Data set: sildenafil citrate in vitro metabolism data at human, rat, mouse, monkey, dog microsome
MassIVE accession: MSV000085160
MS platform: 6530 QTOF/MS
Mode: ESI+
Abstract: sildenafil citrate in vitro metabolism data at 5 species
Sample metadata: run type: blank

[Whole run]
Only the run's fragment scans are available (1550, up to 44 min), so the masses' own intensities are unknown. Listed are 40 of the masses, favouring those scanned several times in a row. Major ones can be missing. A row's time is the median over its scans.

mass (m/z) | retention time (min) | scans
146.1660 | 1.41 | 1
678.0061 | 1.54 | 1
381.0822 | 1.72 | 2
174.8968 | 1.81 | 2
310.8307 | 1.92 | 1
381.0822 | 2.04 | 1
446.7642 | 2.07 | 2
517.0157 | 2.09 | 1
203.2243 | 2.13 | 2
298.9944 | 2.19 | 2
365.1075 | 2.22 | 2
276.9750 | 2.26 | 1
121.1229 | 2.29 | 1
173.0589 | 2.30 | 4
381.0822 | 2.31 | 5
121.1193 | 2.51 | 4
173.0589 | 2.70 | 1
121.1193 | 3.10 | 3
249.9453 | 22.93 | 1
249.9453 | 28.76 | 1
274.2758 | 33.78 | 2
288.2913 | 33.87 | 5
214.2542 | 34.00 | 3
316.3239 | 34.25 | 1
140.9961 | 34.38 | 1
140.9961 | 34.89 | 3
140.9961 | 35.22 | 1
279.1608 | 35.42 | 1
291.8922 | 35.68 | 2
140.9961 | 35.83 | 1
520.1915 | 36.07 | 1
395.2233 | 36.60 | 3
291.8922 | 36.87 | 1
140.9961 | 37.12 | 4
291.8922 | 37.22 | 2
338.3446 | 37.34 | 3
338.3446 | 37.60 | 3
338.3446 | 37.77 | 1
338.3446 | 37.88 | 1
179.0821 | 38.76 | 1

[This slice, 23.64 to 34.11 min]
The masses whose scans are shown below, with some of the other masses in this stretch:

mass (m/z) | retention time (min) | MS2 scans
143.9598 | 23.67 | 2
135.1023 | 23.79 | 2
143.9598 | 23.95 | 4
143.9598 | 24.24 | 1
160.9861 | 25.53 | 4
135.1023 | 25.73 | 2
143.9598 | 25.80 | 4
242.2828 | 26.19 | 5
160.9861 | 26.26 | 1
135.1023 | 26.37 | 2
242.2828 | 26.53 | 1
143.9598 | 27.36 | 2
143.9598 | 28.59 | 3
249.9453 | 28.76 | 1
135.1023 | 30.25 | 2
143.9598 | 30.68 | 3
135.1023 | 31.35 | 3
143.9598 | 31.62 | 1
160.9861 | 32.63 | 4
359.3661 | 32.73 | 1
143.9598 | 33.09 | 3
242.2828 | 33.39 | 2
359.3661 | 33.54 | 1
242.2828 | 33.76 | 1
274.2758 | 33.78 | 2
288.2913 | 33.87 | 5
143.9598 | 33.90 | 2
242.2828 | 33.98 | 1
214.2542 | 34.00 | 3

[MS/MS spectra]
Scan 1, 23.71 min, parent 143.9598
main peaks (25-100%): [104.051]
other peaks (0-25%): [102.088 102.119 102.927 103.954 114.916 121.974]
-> Likely inorganic or metal-containing ion. A better scan would help confirm this.

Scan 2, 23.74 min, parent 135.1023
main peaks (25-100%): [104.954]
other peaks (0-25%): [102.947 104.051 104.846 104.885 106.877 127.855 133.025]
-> Tentative composition C6H15O3+. Some main peaks are unassigned, so the spectrum may be mixed.

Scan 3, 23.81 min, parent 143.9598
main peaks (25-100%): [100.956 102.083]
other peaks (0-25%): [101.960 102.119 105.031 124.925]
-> Likely inorganic or metal-containing ion.

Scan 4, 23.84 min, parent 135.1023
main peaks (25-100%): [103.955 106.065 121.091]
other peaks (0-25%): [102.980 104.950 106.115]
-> Tentative composition C6H15O3+. Some main peaks are unassigned, so the spectrum may be mixed.

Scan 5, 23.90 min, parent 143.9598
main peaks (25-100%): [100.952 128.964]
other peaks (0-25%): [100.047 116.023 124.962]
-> Likely inorganic or metal-containing ion.

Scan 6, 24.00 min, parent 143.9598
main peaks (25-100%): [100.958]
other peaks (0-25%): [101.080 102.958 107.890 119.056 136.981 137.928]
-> Likely inorganic or metal-containing ion. A better scan would help confirm this.

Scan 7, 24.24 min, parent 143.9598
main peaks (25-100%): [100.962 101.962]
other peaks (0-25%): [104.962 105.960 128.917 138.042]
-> Likely inorganic or metal-containing ion.

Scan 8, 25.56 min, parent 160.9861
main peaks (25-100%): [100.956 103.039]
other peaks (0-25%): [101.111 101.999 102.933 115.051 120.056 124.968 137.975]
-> Formula: undetermined. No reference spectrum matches.

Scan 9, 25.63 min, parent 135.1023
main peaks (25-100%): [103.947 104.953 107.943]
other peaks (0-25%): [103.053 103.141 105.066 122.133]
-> Tentative composition C6H15O3+. Some main peaks are unassigned, so the spectrum may be mixed.

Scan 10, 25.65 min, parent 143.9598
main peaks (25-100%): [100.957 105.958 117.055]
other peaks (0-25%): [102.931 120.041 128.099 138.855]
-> Likely inorganic or metal-containing ion.

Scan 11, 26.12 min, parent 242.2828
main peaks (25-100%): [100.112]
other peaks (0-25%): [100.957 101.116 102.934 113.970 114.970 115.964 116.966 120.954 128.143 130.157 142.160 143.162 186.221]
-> Formula: undetermined. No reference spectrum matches.

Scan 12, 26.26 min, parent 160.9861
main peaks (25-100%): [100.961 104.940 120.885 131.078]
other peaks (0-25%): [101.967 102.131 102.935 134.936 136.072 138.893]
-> Likely inorganic or metal-containing ion.

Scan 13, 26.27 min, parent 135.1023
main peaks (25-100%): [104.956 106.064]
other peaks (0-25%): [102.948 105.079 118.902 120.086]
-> Tentative composition C6H15O3+. Some main peaks are unassigned, so the spectrum may be mixed.

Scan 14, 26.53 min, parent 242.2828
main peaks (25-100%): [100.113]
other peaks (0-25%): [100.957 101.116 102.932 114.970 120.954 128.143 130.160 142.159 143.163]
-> Formula: undetermined. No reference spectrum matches.

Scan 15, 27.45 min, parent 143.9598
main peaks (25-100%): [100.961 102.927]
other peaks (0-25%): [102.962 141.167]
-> Likely inorganic or metal-containing ion.

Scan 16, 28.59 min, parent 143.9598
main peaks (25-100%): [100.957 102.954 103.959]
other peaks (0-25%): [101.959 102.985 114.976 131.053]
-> Likely inorganic or metal-containing ion.

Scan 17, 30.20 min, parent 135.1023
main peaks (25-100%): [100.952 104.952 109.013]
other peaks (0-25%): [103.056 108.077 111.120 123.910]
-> Tentative composition C6H15O3+. Some main peaks are unassigned, so the spectrum may be mixed.

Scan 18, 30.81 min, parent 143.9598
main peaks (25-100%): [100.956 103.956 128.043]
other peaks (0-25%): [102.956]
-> Likely inorganic or metal-containing ion.

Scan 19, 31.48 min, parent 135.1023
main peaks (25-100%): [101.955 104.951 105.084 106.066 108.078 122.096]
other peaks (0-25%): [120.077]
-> Tentative composition C6H15O3+. Some main peaks are unassigned, so the spectrum may be mixed.

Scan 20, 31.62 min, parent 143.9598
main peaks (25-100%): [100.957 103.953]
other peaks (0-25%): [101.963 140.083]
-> Likely inorganic or metal-containing ion.

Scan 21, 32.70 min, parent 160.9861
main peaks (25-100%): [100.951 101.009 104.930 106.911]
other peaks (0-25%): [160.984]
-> Likely inorganic or metal-containing ion.

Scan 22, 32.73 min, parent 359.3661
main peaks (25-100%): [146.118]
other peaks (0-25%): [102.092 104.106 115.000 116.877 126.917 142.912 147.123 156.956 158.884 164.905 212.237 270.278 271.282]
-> Formula: undetermined. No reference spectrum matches.

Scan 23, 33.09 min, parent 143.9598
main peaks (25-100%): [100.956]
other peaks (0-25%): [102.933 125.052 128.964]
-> Likely inorganic or metal-containing ion.

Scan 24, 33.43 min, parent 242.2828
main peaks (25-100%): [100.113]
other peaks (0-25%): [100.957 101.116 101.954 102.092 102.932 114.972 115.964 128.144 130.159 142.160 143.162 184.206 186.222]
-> Formula: undetermined. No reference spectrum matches.

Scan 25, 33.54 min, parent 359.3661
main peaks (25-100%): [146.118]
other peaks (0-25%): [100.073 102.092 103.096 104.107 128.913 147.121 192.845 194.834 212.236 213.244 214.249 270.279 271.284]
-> Formula candidates: C21H47N2O2+ 0.11. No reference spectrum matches.

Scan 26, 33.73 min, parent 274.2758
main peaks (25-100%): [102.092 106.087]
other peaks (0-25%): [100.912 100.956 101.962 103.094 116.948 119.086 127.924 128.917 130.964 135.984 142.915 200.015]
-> Fragment formulas: 106.087 C4H12NO2+, 102.092 C5H12NO+. Tentative composition C16H36NO2+.

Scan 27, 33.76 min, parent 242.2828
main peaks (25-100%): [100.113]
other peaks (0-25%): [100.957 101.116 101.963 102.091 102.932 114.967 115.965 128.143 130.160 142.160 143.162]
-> Formula: undetermined. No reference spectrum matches.

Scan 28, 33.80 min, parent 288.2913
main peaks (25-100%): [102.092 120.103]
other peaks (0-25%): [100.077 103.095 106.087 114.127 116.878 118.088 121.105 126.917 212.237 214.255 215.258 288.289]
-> Likely formula C17H37NO2 ([M+H]+, ion C17H38NO2+). A better scan would help confirm this.
Possible structures for C17H34O2 [M+NH4]+ (probability): Methyl hexadecanoate, CCCCCCCCCCCCCCCC(=O)OC: 19%; FA 17:0, CCCCCCCCCCCCCCCCC(=O)O: 11%; other: 70%

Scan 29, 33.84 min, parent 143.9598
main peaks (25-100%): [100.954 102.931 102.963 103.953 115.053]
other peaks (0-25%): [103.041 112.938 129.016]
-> Likely inorganic or metal-containing ion.

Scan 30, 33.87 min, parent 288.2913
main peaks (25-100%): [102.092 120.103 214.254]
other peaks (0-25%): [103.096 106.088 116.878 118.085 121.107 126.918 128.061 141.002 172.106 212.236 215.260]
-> Likely formula C17H37NO2 ([M+H]+, ion C17H38NO2+). A better scan would help confirm this.
Possible structures for C17H34O2 [M+NH4]+ (probability): Methyl hexadecanoate, CCCCCCCCCCCCCCCC(=O)OC: 19%; FA 17:0, CCCCCCCCCCCCCCCCC(=O)O: 11%; other: 70%

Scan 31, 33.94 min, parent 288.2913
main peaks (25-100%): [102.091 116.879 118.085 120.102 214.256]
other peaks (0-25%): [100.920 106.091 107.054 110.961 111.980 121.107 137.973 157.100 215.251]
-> Tentative composition C17H38NO2+.

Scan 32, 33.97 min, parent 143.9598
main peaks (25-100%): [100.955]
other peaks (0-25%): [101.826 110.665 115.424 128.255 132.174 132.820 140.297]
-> Likely inorganic or metal-containing ion. A better scan would help confirm this.

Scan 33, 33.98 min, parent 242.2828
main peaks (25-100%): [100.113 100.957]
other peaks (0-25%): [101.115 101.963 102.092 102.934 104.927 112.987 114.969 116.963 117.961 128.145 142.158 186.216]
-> Formula: undetermined. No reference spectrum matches.

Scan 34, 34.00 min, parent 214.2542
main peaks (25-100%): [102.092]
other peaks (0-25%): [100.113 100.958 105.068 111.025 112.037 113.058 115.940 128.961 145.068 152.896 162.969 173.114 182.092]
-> Tentative composition C14H32N+. Some main peaks are unassigned, so the spectrum may be mixed.

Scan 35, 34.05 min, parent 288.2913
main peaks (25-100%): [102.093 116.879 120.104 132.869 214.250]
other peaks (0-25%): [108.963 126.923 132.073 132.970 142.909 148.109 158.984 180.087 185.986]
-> Tentative composition C17H38NO2+. Some main peaks are unassigned, so the spectrum may be mixed.

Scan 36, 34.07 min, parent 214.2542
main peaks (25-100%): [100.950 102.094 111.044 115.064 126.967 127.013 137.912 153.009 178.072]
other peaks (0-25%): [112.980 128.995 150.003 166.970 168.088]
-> Tentative composition C14H32N+. A better scan would help confirm this. Some main peaks are unassigned, so the spectrum may be mixed.

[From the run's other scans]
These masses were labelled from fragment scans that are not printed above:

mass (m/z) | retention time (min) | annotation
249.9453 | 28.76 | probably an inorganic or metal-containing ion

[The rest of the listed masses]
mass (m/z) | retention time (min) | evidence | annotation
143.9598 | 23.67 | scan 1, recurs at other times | probably an inorganic or metal-containing ion (perhaps background, or a peak's tail)
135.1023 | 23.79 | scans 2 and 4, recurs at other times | tentatively C6H15O3+ (the spectrum may be mixed) (perhaps background, or a peak's tail)
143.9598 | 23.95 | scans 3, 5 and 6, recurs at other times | probably an inorganic or metal-containing ion (perhaps background, or a peak's tail)
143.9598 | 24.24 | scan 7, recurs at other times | probably an inorganic or metal-containing ion (perhaps background, or a peak's tail)
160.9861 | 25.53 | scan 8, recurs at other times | unlabelled (perhaps background, or a peak's tail)
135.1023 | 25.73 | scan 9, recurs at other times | tentatively C6H15O3+ (the spectrum may be mixed) (perhaps background, or a peak's tail)
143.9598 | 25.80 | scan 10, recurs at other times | probably an inorganic or metal-containing ion (perhaps background, or a peak's tail)
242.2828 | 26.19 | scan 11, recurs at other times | unlabelled (perhaps background, or a peak's tail)
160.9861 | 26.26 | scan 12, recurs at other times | probably an inorganic or metal-containing ion (perhaps background, or a peak's tail)
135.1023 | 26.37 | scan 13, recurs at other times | tentatively C6H15O3+ (the spectrum may be mixed) (perhaps background, or a peak's tail)
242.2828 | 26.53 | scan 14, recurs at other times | unlabelled (perhaps background, or a peak's tail)
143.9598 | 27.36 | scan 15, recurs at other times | probably an inorganic or metal-containing ion (perhaps background, or a peak's tail)
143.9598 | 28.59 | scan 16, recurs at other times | probably an inorganic or metal-containing ion (perhaps background, or a peak's tail)
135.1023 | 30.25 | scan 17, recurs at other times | tentatively C6H15O3+ (the spectrum may be mixed) (perhaps background, or a peak's tail)
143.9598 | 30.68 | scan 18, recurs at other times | probably an inorganic or metal-containing ion (perhaps background, or a peak's tail)
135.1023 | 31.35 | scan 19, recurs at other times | tentatively C6H15O3+ (the spectrum may be mixed) (perhaps background, or a peak's tail)
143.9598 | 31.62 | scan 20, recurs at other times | probably an inorganic or metal-containing ion (perhaps background, or a peak's tail)
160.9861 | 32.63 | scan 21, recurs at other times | probably an inorganic or metal-containing ion (perhaps background, or a peak's tail)
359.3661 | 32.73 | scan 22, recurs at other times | unlabelled (perhaps background, or a peak's tail)
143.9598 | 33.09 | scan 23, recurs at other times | probably an inorganic or metal-containing ion (perhaps background, or a peak's tail)
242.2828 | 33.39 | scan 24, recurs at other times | unlabelled (perhaps background, or a peak's tail)
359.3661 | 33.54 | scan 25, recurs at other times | unlabelled (perhaps background, or a peak's tail)
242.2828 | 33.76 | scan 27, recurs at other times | unlabelled (perhaps background, or a peak's tail)
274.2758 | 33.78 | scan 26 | tentatively C16H36NO2+
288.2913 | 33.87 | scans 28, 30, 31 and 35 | probably C17H37NO2 [M+H]+
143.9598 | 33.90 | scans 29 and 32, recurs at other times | probably an inorganic or metal-containing ion (perhaps background, or a peak's tail)
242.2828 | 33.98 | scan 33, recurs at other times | unlabelled (perhaps background, or a peak's tail)
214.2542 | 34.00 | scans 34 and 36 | tentatively C14H32N+ (the spectrum may be mixed)